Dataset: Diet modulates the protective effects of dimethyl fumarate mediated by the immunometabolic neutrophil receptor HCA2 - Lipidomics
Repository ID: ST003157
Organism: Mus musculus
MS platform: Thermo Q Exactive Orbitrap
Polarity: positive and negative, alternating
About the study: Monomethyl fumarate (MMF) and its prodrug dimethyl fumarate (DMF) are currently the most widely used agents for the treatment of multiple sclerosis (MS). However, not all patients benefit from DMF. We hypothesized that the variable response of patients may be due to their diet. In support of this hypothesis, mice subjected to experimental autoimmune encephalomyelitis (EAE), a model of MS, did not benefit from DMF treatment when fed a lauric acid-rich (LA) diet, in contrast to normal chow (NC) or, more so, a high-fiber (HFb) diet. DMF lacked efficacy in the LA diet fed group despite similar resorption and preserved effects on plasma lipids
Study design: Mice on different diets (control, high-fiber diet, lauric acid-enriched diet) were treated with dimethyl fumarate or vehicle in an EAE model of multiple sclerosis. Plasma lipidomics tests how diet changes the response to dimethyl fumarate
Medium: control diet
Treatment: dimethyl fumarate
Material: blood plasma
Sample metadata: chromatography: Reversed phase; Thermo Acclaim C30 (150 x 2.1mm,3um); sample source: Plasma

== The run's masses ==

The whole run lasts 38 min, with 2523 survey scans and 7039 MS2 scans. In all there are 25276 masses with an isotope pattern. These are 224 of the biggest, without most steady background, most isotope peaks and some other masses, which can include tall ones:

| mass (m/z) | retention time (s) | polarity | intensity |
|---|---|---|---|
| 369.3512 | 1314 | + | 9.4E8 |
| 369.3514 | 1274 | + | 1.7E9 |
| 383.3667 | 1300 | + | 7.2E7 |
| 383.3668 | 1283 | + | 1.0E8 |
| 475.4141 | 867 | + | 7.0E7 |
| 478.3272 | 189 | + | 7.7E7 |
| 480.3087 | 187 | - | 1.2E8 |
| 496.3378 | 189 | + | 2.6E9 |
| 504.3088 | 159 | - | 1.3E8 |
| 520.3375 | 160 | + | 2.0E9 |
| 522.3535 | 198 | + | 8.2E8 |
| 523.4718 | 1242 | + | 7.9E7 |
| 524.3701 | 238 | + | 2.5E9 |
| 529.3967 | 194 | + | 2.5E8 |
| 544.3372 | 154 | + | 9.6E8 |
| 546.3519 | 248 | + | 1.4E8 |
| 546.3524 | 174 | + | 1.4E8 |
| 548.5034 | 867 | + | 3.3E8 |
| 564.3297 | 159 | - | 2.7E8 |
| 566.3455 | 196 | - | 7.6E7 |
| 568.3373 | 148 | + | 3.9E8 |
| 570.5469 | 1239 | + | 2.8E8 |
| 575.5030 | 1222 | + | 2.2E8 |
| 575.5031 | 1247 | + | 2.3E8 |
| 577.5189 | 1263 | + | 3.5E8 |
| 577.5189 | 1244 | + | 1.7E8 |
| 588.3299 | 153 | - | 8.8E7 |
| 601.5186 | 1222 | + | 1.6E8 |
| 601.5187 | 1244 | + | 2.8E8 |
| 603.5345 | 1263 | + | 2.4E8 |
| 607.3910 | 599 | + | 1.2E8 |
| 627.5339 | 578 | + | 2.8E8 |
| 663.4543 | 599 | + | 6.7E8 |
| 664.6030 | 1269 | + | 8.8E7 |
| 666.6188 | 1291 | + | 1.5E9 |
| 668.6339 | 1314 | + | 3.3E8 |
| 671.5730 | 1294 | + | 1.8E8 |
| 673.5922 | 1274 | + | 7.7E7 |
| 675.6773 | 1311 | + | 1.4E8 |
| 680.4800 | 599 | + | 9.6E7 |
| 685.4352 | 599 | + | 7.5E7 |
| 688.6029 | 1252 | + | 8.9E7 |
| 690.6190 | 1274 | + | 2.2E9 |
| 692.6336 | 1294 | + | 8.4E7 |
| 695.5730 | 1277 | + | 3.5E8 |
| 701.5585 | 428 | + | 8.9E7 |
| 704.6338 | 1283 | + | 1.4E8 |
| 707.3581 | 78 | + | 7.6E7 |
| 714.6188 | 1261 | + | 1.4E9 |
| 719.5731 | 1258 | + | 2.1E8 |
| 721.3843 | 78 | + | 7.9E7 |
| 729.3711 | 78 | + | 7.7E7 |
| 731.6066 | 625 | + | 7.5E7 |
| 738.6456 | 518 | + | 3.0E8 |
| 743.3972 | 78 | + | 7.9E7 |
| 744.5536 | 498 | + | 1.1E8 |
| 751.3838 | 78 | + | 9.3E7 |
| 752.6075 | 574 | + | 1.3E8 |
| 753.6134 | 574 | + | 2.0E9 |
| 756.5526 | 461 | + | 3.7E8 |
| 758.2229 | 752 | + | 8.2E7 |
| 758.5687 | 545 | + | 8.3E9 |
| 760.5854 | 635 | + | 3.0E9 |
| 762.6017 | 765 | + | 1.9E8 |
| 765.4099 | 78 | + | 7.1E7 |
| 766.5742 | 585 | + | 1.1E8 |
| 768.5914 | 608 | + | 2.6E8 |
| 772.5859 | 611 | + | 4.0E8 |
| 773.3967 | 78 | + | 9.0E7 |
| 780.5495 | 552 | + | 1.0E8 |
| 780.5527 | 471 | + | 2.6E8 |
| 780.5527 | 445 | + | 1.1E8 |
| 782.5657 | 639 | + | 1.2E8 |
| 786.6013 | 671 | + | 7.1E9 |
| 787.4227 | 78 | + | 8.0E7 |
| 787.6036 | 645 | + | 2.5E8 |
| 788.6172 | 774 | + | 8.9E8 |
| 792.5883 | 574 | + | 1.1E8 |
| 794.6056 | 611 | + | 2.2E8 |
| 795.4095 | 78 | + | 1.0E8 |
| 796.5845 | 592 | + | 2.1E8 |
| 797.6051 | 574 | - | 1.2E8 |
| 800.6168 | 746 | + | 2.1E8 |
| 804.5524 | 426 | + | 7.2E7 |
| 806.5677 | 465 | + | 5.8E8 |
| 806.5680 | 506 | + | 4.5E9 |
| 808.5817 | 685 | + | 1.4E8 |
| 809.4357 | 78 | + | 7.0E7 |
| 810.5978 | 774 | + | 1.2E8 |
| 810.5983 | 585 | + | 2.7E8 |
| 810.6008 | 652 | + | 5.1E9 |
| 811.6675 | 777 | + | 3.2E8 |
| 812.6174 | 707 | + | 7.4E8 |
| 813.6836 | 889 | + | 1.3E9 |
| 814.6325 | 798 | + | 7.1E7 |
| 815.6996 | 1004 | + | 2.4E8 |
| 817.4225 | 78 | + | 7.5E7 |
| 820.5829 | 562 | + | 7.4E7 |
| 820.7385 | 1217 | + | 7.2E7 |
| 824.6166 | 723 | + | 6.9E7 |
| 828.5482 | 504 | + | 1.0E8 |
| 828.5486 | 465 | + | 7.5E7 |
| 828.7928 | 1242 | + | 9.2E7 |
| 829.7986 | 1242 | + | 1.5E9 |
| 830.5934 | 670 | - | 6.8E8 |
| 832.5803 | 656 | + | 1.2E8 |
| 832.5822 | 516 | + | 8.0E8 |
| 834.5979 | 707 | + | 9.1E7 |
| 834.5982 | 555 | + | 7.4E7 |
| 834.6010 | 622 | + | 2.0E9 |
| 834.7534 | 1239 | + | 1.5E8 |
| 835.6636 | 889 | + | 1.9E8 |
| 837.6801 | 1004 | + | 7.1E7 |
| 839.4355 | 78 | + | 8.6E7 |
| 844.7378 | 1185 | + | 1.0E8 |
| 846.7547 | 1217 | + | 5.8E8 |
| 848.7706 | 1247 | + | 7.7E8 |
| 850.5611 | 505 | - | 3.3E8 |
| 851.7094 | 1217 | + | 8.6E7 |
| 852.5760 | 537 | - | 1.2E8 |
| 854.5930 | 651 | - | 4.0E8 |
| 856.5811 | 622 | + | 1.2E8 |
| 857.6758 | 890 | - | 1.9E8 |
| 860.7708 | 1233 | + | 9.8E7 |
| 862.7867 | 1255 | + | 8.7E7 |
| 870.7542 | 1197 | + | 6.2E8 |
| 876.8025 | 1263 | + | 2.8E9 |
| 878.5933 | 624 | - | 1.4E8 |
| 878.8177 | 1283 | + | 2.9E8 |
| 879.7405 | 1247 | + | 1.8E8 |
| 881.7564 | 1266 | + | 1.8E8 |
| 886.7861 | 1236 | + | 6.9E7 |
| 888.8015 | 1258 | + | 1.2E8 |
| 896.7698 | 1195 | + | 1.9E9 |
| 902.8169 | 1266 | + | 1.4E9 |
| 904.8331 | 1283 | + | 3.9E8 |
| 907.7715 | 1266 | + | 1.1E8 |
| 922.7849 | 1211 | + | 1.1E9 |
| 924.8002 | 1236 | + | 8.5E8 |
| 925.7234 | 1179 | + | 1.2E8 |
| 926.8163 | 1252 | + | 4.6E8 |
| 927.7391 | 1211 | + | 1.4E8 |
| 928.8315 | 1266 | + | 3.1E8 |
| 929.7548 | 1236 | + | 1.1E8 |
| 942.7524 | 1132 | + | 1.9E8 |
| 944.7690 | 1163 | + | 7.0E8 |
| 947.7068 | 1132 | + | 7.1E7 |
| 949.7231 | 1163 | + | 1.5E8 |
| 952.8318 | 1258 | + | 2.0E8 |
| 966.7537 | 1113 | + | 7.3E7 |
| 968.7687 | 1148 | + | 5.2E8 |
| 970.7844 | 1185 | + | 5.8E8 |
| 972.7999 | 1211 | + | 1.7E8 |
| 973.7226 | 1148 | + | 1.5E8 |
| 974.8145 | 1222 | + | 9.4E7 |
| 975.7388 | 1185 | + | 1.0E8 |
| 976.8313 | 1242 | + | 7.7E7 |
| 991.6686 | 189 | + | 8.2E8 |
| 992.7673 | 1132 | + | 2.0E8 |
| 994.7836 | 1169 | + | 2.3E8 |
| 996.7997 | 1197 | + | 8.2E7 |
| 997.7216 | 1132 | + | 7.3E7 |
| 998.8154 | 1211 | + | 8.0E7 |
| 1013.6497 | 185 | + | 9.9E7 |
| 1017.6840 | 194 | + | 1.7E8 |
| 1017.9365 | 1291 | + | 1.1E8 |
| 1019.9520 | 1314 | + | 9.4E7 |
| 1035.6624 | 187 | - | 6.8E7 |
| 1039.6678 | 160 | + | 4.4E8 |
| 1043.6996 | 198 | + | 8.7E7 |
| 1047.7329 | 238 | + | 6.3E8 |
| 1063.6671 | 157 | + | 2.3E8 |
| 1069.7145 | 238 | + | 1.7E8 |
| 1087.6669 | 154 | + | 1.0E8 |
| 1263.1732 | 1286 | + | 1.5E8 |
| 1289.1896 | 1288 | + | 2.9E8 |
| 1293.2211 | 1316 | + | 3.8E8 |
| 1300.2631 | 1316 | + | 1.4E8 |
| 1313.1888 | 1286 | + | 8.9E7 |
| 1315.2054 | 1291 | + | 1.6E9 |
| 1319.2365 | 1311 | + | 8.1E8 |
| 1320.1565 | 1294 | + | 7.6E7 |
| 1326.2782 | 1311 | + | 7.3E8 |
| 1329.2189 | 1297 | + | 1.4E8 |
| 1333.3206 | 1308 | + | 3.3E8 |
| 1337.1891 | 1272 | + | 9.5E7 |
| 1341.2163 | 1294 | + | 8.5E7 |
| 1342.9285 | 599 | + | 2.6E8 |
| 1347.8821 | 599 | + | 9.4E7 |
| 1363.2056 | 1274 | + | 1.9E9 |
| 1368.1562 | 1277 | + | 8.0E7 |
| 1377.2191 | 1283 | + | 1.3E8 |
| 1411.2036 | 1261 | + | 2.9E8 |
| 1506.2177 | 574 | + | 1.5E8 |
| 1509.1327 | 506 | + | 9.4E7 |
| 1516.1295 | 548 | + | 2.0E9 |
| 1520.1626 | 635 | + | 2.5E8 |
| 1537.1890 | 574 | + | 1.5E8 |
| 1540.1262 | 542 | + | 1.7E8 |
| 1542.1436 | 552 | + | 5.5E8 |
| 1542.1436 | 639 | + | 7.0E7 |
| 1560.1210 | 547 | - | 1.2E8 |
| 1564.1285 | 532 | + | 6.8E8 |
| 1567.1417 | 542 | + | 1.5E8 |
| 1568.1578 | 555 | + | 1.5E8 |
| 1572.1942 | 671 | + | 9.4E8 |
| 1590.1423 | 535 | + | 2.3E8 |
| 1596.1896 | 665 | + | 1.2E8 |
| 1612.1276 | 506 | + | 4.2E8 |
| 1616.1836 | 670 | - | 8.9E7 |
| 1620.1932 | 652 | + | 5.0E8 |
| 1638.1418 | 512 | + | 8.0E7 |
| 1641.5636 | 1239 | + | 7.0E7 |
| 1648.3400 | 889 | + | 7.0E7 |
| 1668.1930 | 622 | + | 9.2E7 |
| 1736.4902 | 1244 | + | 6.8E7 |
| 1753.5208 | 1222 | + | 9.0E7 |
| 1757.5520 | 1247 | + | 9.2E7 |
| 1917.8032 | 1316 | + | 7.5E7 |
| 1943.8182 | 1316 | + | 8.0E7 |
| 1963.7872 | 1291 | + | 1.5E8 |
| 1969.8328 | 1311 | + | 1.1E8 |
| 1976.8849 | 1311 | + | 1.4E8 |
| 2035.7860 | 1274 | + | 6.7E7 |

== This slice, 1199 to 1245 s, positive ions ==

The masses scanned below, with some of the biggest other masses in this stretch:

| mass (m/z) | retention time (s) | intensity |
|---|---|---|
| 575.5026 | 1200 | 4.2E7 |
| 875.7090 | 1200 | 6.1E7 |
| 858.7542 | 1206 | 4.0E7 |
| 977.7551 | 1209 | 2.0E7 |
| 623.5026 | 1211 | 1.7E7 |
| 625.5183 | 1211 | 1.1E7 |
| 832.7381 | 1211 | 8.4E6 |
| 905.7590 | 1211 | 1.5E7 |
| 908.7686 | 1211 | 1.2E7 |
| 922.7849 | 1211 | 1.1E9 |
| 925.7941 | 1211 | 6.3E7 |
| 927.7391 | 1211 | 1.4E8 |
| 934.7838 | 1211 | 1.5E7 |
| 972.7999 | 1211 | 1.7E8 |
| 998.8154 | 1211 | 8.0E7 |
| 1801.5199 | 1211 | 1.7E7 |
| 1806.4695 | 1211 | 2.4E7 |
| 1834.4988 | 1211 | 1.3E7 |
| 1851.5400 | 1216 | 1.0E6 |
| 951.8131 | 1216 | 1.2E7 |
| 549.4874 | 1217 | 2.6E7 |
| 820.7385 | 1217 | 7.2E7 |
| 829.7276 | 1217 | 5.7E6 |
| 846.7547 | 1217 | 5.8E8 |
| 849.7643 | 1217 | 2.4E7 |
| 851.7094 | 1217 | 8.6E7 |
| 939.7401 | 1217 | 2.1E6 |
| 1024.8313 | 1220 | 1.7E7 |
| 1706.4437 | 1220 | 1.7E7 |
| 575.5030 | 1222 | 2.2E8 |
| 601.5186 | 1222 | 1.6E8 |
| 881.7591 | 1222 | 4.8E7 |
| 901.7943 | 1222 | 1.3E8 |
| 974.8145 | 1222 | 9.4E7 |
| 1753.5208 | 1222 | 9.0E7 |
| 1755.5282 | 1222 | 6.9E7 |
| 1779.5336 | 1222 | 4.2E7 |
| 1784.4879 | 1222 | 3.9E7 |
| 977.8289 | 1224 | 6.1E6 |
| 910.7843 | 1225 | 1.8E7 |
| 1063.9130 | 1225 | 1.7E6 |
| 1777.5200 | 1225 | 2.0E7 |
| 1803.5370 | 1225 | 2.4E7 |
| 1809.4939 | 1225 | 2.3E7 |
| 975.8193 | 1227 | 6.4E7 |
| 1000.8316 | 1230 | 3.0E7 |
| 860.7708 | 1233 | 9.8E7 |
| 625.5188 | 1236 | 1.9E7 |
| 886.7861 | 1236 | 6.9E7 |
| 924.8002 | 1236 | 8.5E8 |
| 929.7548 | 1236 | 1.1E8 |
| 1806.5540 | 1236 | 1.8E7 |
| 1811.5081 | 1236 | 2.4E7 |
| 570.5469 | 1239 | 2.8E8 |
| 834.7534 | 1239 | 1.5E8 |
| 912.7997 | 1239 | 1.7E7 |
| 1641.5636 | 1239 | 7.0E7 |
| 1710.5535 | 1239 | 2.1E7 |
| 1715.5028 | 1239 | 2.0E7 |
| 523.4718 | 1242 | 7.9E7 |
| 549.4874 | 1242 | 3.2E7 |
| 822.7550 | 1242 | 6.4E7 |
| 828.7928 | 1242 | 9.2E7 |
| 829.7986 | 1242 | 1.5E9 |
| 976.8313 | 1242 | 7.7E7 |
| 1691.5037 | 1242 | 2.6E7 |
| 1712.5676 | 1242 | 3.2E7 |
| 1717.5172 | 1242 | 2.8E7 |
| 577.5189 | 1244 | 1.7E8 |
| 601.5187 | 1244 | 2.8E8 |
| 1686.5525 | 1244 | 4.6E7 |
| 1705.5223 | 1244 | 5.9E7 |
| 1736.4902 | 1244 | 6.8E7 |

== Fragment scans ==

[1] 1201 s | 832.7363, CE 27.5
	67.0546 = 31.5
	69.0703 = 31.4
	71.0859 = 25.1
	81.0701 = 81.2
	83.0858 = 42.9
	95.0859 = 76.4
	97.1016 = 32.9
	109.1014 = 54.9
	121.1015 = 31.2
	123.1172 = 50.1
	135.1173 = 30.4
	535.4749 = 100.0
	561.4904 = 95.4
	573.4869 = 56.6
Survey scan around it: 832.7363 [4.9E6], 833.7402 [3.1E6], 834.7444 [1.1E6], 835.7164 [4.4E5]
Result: Level 3: TG 49:3 | C52H94O6 | [M+NH4]+. Sum composition; the individual chains are not resolved.
Peak formulas, by exact mass: m/z 573.4869 C37H65O4+; m/z 561.4904 C36H65O4+; m/z 535.4749 C34H63O4+; m/z 135.1173 C10H15+; m/z 123.1172 C9H15+; m/z 121.1015 C9H13+; m/z 109.1014 C8H13+; m/z 97.1016 C7H13+; m/z 95.0859 C7H11+; m/z 83.0858 C6H11+; m/z 81.0701 C6H9+; m/z 71.0859 C5H11+; m/z 69.0703 C5H9+; m/z 67.0546 C5H7+

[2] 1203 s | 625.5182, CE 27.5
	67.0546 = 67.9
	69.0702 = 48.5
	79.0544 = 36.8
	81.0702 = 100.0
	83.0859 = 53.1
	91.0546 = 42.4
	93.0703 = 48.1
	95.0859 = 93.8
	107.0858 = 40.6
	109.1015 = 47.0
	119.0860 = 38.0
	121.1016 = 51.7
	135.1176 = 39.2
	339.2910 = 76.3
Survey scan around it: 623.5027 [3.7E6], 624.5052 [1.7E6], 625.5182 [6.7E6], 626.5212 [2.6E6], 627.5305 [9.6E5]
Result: Ion formula C41H69O4+; adduct and structure open. Estimated probability 0.99.
Peak formulas, by exact mass: m/z 339.2910 C21H39O3+; m/z 135.1176 C10H15+; m/z 121.1016 C9H13+; m/z 119.0860 C9H11+; m/z 109.1015 C8H13+; m/z 107.0858 C8H11+; m/z 95.0859 C7H11+; m/z 93.0703 C7H9+; m/z 91.0546 C7H7+; m/z 83.0859 C6H11+; m/z 81.0702 C6H9+; m/z 79.0544 C6H7+; m/z 69.0702 C5H9+; m/z 67.0546 C5H7+

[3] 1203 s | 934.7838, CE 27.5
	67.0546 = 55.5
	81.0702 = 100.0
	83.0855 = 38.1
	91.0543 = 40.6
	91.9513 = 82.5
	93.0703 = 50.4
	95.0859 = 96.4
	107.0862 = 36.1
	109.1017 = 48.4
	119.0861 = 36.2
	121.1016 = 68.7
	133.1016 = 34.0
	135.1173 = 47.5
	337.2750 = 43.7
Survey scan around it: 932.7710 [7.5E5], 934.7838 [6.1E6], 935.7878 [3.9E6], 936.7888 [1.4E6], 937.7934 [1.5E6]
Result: Tentative composition C60H104NO6+.
Peak formulas, by exact mass: m/z 337.2750 C21H37O3+; m/z 135.1173 C10H15+; m/z 133.1016 C10H13+; m/z 121.1016 C9H13+; m/z 119.0861 C9H11+; m/z 109.1017 C8H13+; m/z 107.0862 C8H11+; m/z 95.0859 C7H11+; m/z 93.0703 C7H9+; m/z 91.0543 C7H7+; m/z 83.0855 C6H11+; m/z 81.0702 C6H9+; m/z 67.0546 C5H7+

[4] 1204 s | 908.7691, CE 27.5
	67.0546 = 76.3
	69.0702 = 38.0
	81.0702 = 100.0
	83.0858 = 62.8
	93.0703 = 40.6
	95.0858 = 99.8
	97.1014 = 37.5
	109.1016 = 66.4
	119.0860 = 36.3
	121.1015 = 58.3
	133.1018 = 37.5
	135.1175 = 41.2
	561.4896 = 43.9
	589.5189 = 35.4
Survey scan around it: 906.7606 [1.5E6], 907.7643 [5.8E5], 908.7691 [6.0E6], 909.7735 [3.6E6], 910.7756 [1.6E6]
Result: Tentative composition C58H102NO6+.
Peak formulas, by exact mass: m/z 589.5189 C38H69O4+; m/z 561.4896 C36H65O4+; m/z 135.1175 C10H15+; m/z 133.1018 C10H13+; m/z 121.1015 C9H13+; m/z 119.0860 C9H11+; m/z 109.1016 C8H13+; m/z 97.1014 C7H13+; m/z 95.0858 C7H11+; m/z 93.0703 C7H9+; m/z 83.0858 C6H11+; m/z 81.0702 C6H9+; m/z 69.0702 C5H9+; m/z 67.0546 C5H7+

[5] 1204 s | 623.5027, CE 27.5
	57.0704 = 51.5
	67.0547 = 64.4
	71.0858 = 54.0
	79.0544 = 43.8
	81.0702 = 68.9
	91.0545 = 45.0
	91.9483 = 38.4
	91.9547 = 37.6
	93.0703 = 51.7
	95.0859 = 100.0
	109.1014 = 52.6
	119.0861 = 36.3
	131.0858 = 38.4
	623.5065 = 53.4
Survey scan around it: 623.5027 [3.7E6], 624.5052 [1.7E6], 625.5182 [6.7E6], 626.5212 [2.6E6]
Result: Tentative composition C41H67O4+.
Peak formulas, by exact mass: m/z 623.5065 C41H67O4+ (precursor); m/z 131.0858 C10H11+; m/z 119.0861 C9H11+; m/z 109.1014 C8H13+; m/z 95.0859 C7H11+; m/z 93.0703 C7H9+; m/z 91.0545 C7H7+; m/z 81.0702 C6H9+; m/z 79.0544 C6H7+; m/z 71.0858 C5H11+; m/z 67.0547 C5H7+; m/z 57.0704 C4H9+

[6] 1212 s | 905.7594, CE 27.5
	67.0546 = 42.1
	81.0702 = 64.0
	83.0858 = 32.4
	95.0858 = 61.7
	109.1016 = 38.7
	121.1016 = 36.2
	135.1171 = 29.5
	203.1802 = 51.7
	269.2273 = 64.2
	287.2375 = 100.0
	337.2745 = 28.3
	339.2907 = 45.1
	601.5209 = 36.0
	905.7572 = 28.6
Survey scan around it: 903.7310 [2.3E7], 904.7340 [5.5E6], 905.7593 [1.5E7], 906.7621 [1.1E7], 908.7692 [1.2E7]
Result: Tentative composition C59H101O6+.
Peak formulas, by exact mass: m/z 905.7572 C59H101O6+ (precursor); m/z 601.5209 C39H69O4+; m/z 339.2907 C21H39O3+; m/z 337.2745 C21H37O3+; m/z 287.2375 C20H31O+; m/z 269.2273 C20H29+; m/z 203.1802 C15H23+; m/z 135.1171 C10H15+; m/z 121.1016 C9H13+; m/z 109.1016 C8H13+; m/z 95.0858 C7H11+; m/z 83.0858 C6H11+; m/z 81.0702 C6H9+; m/z 67.0546 C5H7+

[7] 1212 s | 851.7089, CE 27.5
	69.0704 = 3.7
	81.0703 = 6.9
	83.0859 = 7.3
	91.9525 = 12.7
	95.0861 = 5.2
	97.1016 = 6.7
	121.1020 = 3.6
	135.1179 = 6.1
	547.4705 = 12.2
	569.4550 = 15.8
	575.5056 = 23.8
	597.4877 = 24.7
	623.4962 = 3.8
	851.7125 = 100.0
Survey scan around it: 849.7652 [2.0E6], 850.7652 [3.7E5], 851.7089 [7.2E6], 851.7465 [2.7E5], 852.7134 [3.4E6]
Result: C53H96NaO6+; most likely C53H96O6 as [M+Na]+. No structure assigned. Estimated probability 0.88. Likely class: Glycerolipids.
Peak formulas, by exact mass: m/z 851.7125 C53H96NaO6+ (precursor); m/z 135.1179 C10H15+; m/z 121.1020 C9H13+; m/z 97.1016 C7H13+; m/z 95.0861 C7H11+; m/z 83.0859 C6H11+; m/z 81.0703 C6H9+; m/z 69.0704 C5H9+

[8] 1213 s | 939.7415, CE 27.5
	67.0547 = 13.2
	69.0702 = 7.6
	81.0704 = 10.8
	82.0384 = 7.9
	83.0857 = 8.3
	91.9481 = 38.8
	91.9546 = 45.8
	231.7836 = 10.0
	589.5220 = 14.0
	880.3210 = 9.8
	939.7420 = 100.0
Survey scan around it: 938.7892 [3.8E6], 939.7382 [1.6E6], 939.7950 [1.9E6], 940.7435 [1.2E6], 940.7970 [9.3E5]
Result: Tentative composition C60H100NaO6+. Another ion of the same compound would help confirm this. The spectrum may be mixed.

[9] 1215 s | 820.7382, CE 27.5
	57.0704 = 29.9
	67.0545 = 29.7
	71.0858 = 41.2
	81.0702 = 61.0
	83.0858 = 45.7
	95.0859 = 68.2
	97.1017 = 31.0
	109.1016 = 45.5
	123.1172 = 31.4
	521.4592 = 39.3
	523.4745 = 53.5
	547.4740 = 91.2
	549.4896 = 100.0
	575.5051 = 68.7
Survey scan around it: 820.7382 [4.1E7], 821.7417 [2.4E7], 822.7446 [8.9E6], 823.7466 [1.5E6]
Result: triacylglycerol; TG 48:2; C51H94O6; [M+NH4]+. Only the total of carbons and double bonds is known.
Peak formulas, by exact mass: m/z 575.5051 C37H67O4+; m/z 549.4896 C35H65O4+; m/z 547.4740 C35H63O4+; m/z 523.4745 C33H63O4+; m/z 521.4592 C33H61O4+; m/z 123.1172 C9H15+; m/z 109.1016 C8H13+; m/z 97.1017 C7H13+; m/z 95.0859 C7H11+; m/z 83.0858 C6H11+; m/z 81.0702 C6H9+; m/z 71.0858 C5H11+; m/z 67.0545 C5H7+; m/z 57.0704 C4H9+

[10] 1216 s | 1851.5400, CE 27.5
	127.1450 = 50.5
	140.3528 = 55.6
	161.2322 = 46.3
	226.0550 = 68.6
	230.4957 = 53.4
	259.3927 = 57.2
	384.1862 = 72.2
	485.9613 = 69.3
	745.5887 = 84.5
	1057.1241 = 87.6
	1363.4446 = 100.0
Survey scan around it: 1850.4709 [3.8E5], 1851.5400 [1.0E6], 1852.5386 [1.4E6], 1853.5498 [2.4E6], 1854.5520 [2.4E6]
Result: Tentative composition C120H204NO12+. Another ion of the same compound would help confirm this. Some main peaks are unassigned, so the spectrum may be mixed.

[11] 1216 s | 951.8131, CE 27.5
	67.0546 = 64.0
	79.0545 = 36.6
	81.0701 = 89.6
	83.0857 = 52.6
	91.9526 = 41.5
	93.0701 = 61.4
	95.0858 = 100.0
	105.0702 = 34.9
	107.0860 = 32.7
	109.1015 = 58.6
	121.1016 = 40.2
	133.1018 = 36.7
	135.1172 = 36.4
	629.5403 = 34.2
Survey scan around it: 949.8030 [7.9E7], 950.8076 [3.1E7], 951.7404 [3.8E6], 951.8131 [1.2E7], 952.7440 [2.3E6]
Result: Ion formula C60H107N2O6+; adduct and structure open. Another ion of the same compound would help confirm this. Estimated probability 0.95.
Peak formulas, by exact mass: m/z 629.5403 C40H71NO4+•; m/z 135.1172 C10H15+; m/z 133.1018 C10H13+; m/z 121.1016 C9H13+; m/z 109.1015 C8H13+; m/z 107.0860 C8H11+; m/z 105.0702 C8H9+; m/z 95.0858 C7H11+; m/z 93.0701 C7H9+; m/z 83.0857 C6H11+; m/z 81.0701 C6H9+; m/z 79.0545 C6H7+; m/z 67.0546 C5H7+

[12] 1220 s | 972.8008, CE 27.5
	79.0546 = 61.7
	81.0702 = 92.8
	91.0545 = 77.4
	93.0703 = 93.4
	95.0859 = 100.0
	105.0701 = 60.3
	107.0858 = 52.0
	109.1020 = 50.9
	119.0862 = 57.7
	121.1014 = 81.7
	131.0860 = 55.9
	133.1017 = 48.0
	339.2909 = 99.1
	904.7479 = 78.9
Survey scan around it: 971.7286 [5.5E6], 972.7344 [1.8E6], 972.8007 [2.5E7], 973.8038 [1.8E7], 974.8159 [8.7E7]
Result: Ion formula C63H106NO6+; adduct and structure open. Estimated probability 1.00.
Peak formulas, by exact mass: m/z 904.7479 C58H98NO6+; m/z 339.2909 C21H39O3+; m/z 133.1017 C10H13+; m/z 131.0860 C10H11+; m/z 121.1014 C9H13+; m/z 119.0862 C9H11+; m/z 109.1020 C8H13+; m/z 107.0858 C8H11+; m/z 105.0701 C8H9+; m/z 95.0859 C7H11+; m/z 93.0703 C7H9+; m/z 91.0545 C7H7+; m/z 81.0702 C6H9+; m/z 79.0546 C6H7+

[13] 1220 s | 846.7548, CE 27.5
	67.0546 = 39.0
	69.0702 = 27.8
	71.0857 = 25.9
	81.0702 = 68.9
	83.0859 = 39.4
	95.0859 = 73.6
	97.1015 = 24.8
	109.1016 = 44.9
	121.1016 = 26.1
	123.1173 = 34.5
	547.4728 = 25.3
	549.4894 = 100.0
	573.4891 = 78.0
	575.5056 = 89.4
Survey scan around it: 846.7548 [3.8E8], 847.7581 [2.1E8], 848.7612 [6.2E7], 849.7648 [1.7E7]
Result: Appears at about the same time as scan 7, and together they fit one molecule, C53H96O6, as [M+Na]+ there and [M+NH4]+ here. triacylglycerol; TG 50:3; C53H96O6; [M+NH4]+. Sum composition; the individual chains are not resolved.
Peak formulas, by exact mass: m/z 575.5056 C37H67O4+; m/z 573.4891 C37H65O4+; m/z 549.4894 C35H65O4+; m/z 547.4728 C35H63O4+; m/z 123.1173 C9H15+; m/z 121.1016 C9H13+; m/z 109.1016 C8H13+; m/z 97.1015 C7H13+; m/z 95.0859 C7H11+; m/z 83.0859 C6H11+; m/z 81.0702 C6H9+; m/z 71.0857 C5H11+; m/z 69.0702 C5H9+; m/z 67.0546 C5H7+

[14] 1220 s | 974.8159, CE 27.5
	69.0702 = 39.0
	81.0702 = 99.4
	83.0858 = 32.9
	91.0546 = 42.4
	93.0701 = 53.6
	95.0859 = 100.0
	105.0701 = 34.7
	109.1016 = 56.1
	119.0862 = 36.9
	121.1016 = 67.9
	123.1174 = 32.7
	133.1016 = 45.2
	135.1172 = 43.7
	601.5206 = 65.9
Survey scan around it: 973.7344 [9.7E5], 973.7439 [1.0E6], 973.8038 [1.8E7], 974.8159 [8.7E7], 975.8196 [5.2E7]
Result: Ion formula C63H108NO6+; adduct and structure open. Estimated probability 1.00. Likely class: Glycerolipids.
Peak formulas, by exact mass: m/z 601.5206 C39H69O4+; m/z 135.1172 C10H15+; m/z 133.1016 C10H13+; m/z 123.1174 C9H15+; m/z 121.1016 C9H13+; m/z 119.0862 C9H11+; m/z 109.1016 C8H13+; m/z 105.0701 C8H9+; m/z 95.0859 C7H11+; m/z 93.0701 C7H9+; m/z 91.0546 C7H7+; m/z 83.0858 C6H11+; m/z 81.0702 C6H9+; m/z 69.0702 C5H9+

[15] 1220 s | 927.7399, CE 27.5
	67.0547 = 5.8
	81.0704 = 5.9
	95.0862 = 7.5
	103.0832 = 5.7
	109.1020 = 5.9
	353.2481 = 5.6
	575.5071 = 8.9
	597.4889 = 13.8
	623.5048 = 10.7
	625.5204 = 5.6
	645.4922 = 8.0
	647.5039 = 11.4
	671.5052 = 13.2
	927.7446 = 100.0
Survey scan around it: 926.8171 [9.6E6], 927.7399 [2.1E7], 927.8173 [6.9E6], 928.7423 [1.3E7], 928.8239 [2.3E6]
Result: C59H100NaO6+; most likely C59H100O6 as [M+Na]+. No structure assigned. Estimated probability 0.91.
Peak formulas, by exact mass: m/z 927.7446 C59H100NaO6+ (precursor); m/z 671.5052 C43H68NaO4+; m/z 645.4922 C43H65O4+; m/z 575.5071 C37H67O4+; m/z 109.1020 C8H13+; m/z 95.0862 C7H11+; m/z 81.0704 C6H9+; m/z 67.0547 C5H7+

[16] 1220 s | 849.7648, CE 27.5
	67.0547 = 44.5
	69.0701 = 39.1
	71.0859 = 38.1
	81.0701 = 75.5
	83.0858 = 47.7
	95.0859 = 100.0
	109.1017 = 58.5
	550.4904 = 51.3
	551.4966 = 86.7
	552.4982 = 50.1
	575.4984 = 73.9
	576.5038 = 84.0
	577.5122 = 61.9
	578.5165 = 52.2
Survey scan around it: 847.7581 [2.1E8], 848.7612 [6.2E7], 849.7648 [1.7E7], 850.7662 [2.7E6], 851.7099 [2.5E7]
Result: Ion formula C52H101N2O6+; adduct and structure open. Another ion of the same compound would help confirm this. Estimated probability 0.96.
Peak formulas, by exact mass: m/z 578.5165 C36H68NO4+; m/z 577.5122 C36H67NO4+•; m/z 576.5038 C36H66NO4+; m/z 575.4984 C32H67N2O6+; m/z 552.4982 C34H66NO4+; m/z 109.1017 C8H13+; m/z 95.0859 C7H11+; m/z 83.0858 C6H11+; m/z 81.0701 C6H9+; m/z 71.0859 C5H11+; m/z 69.0701 C5H9+; m/z 67.0547 C5H7+

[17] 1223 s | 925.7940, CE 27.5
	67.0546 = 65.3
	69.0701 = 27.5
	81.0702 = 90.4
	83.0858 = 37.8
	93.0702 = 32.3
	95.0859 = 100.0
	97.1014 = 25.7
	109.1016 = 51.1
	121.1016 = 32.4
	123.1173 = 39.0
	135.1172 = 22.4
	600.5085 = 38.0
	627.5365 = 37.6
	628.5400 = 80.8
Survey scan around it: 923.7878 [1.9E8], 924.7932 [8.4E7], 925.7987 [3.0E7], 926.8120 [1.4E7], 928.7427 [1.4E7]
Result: Ion formula C58H105N2O6+; adduct and structure open. Another ion of the same compound would help confirm this. Estimated probability 0.92.
Peak formulas, by exact mass: m/z 135.1172 C10H15+; m/z 123.1173 C9H15+; m/z 121.1016 C9H13+; m/z 109.1016 C8H13+; m/z 97.1014 C7H13+; m/z 95.0859 C7H11+; m/z 93.0702 C7H9+; m/z 83.0858 C6H11+; m/z 81.0702 C6H9+; m/z 69.0701 C5H9+; m/z 67.0546 C5H7+

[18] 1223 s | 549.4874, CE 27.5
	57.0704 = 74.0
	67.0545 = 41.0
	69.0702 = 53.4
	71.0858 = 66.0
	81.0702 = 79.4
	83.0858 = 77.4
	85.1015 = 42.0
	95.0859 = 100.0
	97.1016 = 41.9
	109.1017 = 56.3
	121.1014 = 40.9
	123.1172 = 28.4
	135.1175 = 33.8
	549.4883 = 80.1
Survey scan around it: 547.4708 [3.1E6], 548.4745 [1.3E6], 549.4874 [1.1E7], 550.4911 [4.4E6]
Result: Appears at about the same time as scan 9, whose fragments include this mass, so it may be a piece broken off in the ion source. From this scan alone: Ion formula C35H65O4+; adduct and structure open. Estimated probability 1.00.
Peak formulas, by exact mass: m/z 549.4883 C35H65O4+ (precursor); m/z 135.1175 C10H15+; m/z 123.1172 C9H15+; m/z 121.1014 C9H13+; m/z 109.1017 C8H13+; m/z 97.1016 C7H13+; m/z 95.0859 C7H11+; m/z 85.1015 C6H13+; m/z 83.0858 C6H11+; m/z 81.0702 C6H9+; m/z 71.0858 C5H11+; m/z 69.0702 C5H9+; m/z 67.0545 C5H7+; m/z 57.0704 C4H9+

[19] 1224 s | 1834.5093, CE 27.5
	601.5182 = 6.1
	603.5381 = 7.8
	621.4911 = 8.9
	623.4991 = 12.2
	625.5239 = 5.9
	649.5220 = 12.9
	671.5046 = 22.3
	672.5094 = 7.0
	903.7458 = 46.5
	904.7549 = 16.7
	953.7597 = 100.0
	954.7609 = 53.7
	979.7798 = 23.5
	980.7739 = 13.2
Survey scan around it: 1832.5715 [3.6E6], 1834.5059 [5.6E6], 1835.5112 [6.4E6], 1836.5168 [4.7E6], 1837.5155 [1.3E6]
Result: Tentative composition C120H201O12+. Another ion of the same compound would help confirm this. Some main peaks are unassigned, so the spectrum may be mixed.

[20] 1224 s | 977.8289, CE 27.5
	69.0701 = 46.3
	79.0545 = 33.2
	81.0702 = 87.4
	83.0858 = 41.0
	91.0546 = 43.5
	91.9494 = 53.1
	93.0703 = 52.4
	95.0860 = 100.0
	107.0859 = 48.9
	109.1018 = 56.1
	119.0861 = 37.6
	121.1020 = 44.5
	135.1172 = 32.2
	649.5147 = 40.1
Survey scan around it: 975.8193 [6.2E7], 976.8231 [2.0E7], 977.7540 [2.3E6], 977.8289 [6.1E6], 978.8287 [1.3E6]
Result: Ion formula C62H109N2O6+; adduct and structure open. Another ion of the same compound would help confirm this. Estimated probability 0.96.
Peak formulas, by exact mass: m/z 649.5147 C38H69N2O6+; m/z 135.1172 C10H15+; m/z 121.1020 C9H13+; m/z 119.0861 C9H11+; m/z 109.1018 C8H13+; m/z 107.0859 C8H11+; m/z 95.0860 C7H11+; m/z 93.0703 C7H9+; m/z 91.0546 C7H7+; m/z 83.0858 C6H11+; m/z 81.0702 C6H9+; m/z 79.0545 C6H7+; m/z 69.0701 C5H9+

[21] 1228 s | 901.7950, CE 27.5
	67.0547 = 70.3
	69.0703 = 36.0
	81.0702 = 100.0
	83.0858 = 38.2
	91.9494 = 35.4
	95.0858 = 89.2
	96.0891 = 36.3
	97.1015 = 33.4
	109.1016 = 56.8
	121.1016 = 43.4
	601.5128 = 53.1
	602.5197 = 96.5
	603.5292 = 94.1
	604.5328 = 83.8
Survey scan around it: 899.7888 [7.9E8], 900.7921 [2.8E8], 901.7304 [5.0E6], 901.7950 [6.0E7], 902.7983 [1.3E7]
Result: Ion formula C56H105N2O6+; adduct and structure open. Another ion of the same compound would help confirm this. Estimated probability 0.98.
Peak formulas, by exact mass: m/z 604.5328 C38H70NO4+; m/z 603.5292 C34H71N2O6+; m/z 602.5197 C38H68NO4+; m/z 121.1016 C9H13+; m/z 109.1016 C8H13+; m/z 97.1015 C7H13+; m/z 95.0858 C7H11+; m/z 83.0858 C6H11+; m/z 81.0702 C6H9+; m/z 69.0703 C5H9+; m/z 67.0547 C5H7+

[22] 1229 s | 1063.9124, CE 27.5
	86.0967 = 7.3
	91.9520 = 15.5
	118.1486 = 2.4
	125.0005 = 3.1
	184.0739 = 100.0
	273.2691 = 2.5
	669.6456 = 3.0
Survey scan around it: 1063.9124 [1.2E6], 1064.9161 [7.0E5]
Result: Probably PC O-56:5, C64H120NO7P, as [M+NH4]+. Estimated probability 0.72.
Peak formulas, by exact mass: m/z 184.0739 C5H15NO4P+; m/z 86.0967 C5H12N+

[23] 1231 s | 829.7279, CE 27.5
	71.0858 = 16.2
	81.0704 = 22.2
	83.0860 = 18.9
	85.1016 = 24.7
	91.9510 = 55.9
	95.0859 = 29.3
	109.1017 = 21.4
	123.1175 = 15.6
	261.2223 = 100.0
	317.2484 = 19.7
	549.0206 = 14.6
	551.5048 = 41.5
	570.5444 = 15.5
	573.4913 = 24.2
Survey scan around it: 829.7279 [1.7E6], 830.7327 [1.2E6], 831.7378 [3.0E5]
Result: Elutes with scan 13, and the two masses fit one molecule, C53H96O6, as [M+NH4]+ there and [M+H]+ here. That would make the ion C53H97O6+.
Peak formulas, by exact mass: m/z 573.4913 C37H65O4+; m/z 551.5048 C35H67O4+; m/z 317.2484 C21H33O2+; m/z 261.2223 C18H29O+; m/z 123.1175 C9H15+; m/z 109.1017 C8H13+; m/z 95.0859 C7H11+; m/z 85.1016 C6H13+; m/z 83.0860 C6H11+; m/z 81.0704 C6H9+; m/z 71.0858 C5H11+

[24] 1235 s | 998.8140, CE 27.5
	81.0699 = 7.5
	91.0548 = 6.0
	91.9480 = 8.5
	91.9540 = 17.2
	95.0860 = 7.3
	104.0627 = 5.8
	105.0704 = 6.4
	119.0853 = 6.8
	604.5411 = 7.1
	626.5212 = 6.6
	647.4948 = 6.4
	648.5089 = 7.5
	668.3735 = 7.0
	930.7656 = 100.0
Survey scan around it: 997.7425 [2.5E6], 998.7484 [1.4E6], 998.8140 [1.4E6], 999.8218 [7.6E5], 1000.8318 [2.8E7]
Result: Tentative composition C65H108NO6+. The spectrum may be mixed.
Peak formulas, by exact mass: m/z 930.7656 C61H102O6+•; m/z 119.0853 C9H11+; m/z 105.0704 C8H9+; m/z 95.0860 C7H11+; m/z 91.0548 C7H7+; m/z 81.0699 C6H9+

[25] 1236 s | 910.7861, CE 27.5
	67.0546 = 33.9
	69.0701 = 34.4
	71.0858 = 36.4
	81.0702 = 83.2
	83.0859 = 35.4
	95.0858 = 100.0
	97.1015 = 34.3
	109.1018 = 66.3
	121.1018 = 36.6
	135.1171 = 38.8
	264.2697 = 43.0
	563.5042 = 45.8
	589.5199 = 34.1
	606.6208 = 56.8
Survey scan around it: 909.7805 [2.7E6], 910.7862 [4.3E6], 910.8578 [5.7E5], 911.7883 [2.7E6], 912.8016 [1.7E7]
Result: Ion formula C58H104NO6+; adduct and structure open. Estimated probability 1.00.
Peak formulas, by exact mass: m/z 606.6208 C40H80NO2+; m/z 589.5199 C38H69O4+; m/z 563.5042 C36H67O4+; m/z 264.2697 C18H34N+; m/z 135.1171 C10H15+; m/z 121.1018 C9H13+; m/z 109.1018 C8H13+; m/z 97.1015 C7H13+; m/z 95.0858 C7H11+; m/z 83.0859 C6H11+; m/z 81.0702 C6H9+; m/z 71.0858 C5H11+; m/z 69.0701 C5H9+; m/z 67.0546 C5H7+

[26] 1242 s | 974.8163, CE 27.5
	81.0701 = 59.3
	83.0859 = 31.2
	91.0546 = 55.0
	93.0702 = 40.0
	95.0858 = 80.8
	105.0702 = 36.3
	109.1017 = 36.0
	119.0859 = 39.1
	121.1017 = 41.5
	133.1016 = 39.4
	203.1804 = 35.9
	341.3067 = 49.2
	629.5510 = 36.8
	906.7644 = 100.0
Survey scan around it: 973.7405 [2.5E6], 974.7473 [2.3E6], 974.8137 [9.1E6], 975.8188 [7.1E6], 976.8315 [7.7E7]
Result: Tentative composition C63H108NO6+.
Peak formulas, by exact mass: m/z 906.7644 C59H102O6+•; m/z 629.5510 C41H73O4+; m/z 341.3067 C21H41O3+; m/z 203.1804 C15H23+; m/z 133.1016 C10H13+; m/z 121.1017 C9H13+; m/z 119.0859 C9H11+; m/z 109.1017 C8H13+; m/z 105.0702 C8H9+; m/z 95.0858 C7H11+; m/z 93.0702 C7H9+; m/z 91.0546 C7H7+; m/z 83.0859 C6H11+; m/z 81.0701 C6H9+

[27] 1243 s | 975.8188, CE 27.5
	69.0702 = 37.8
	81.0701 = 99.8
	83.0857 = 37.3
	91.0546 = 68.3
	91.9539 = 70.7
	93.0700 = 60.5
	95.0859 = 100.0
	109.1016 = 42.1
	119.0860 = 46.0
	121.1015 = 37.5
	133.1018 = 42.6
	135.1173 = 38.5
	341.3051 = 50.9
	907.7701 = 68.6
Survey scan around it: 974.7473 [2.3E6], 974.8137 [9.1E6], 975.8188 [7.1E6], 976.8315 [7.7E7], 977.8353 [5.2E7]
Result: Ion formula C63H108NO6+; adduct and structure open. What was isolated is the M+1 isotope of that ion. Estimated probability 0.97.

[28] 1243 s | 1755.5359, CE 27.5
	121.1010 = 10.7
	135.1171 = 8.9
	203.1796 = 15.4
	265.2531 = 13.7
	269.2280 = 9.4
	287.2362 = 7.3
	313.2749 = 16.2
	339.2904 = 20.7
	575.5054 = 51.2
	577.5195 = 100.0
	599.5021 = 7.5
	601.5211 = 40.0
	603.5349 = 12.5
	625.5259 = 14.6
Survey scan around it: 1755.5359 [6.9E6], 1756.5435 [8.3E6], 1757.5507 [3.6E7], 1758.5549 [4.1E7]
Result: Ion formula C112H204NO12+; adduct and structure open. Another ion of the same compound would help confirm this. Some main peaks are unassigned, so the spectrum may be mixed.

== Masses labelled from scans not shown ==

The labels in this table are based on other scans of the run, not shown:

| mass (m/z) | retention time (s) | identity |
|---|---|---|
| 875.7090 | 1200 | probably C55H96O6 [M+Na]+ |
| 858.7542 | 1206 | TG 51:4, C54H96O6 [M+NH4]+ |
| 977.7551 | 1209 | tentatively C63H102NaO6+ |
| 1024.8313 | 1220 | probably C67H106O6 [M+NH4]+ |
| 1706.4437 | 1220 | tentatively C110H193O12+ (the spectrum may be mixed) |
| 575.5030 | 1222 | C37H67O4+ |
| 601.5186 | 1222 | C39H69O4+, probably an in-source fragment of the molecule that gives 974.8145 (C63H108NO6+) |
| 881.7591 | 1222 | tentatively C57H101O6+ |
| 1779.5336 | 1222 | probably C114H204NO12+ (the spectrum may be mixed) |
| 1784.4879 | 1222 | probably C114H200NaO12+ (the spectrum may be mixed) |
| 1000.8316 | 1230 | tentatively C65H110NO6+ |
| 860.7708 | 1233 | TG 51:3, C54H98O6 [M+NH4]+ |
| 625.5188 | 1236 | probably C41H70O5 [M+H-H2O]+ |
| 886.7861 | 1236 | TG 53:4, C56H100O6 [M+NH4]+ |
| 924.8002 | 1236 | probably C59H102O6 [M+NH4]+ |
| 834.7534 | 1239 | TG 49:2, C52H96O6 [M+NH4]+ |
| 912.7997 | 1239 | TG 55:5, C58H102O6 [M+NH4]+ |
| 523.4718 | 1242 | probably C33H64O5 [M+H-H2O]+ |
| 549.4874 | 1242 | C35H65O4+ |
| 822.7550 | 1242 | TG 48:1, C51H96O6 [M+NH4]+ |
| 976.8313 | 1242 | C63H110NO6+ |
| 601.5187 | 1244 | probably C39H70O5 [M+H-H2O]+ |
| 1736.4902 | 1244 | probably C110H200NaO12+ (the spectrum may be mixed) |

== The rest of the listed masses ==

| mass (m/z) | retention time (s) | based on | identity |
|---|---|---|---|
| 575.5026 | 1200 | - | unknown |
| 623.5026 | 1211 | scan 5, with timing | C41H67O4+, probably an in-source fragment of the molecule that gives 927.7391 (C59H100O6) |
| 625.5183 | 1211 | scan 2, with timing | C41H69O4+, probably an in-source fragment of the molecule that gives 927.7391 (C59H100O6) |
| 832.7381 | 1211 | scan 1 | TG 49:3, C52H94O6 [M+NH4]+ |
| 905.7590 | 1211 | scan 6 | tentatively C59H101O6+ |
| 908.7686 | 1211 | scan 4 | tentatively C58H102NO6+ |
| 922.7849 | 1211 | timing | probably [M+NH4]+ of the molecule that gives 927.7391 (C59H100O6) |
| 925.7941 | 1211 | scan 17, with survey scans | probably an isotope peak of 922.7849, and not the ion that its scan alone suggests |
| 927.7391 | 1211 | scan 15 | probably C59H100O6 [M+Na]+ |
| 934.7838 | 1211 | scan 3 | tentatively C60H104NO6+ |
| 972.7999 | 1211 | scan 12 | C63H106NO6+ |
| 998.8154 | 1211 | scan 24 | tentatively C65H108NO6+ (the spectrum may be mixed) |
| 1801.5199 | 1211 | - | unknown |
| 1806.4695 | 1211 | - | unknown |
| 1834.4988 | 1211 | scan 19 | tentatively C120H201O12+ (the spectrum may be mixed) |
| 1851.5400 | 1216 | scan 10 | tentatively C120H204NO12+ (the spectrum may be mixed) |
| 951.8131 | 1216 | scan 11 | probably C60H107N2O6+ |
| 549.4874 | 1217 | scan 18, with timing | C35H65O4+, probably an in-source fragment of the molecule that gives 846.7547 (TG 50:3) |
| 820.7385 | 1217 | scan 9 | TG 48:2, C51H94O6 [M+NH4]+ |
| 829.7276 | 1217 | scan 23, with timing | probably [M+H]+ of the molecule that gives 846.7547 (TG 50:3) |
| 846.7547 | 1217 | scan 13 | TG 50:3, C53H96O6 [M+NH4]+ |
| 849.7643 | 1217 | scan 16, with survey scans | probably an isotope peak of 846.7547, and not the ion that its scan alone suggests |
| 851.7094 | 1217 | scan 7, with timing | probably [M+Na]+ of the molecule that gives 846.7547 (TG 50:3) |
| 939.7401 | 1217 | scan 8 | tentatively C60H100NaO6+ (the spectrum may be mixed) |
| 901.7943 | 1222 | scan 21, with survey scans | probably an isotope peak of 898.7853, and not the ion that its scan alone suggests |
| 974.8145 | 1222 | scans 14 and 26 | C63H108NO6+ |
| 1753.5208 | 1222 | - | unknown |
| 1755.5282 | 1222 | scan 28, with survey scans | probably an isotope peak of 1753.5208, and not the ion that its scan alone suggests |
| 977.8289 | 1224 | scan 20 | probably C62H109N2O6+ |
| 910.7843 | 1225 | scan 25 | C58H104NO6+ |
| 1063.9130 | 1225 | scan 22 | likely PC O-56:5, C64H120NO7P [M+NH4]+ |
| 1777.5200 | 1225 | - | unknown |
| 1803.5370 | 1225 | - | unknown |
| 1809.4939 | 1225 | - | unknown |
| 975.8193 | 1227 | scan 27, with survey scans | probably an isotope peak of 974.8145 |
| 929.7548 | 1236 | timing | probably [M+Na]+ of the molecule that gives 924.8002 (C59H102O6) |
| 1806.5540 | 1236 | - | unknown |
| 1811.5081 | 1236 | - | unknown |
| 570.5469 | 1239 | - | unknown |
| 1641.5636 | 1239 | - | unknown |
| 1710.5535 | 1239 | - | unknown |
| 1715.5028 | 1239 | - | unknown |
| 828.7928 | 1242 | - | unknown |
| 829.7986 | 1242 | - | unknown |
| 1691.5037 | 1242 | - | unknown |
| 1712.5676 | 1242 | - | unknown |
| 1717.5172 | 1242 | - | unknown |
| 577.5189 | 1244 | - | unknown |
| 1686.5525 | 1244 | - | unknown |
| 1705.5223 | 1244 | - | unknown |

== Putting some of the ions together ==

- At 1211 s, 4 masses probably come from one molecule, C59H100O6: 927.7391 [M+Na]+, 922.7849 [M+NH4]+, 623.5026 fragment and 625.5183 fragment.
- At 1217 s, 4 masses probably come from one molecule, TG 50:3 (C53H96O6): 846.7547 [M+NH4]+, 829.7276 [M+H]+, 851.7094 [M+Na]+ and 549.4874 fragment.
- At 1236 s, 2 masses probably come from one molecule, C59H102O6: 924.8002 [M+NH4]+ and 929.7548 [M+Na]+.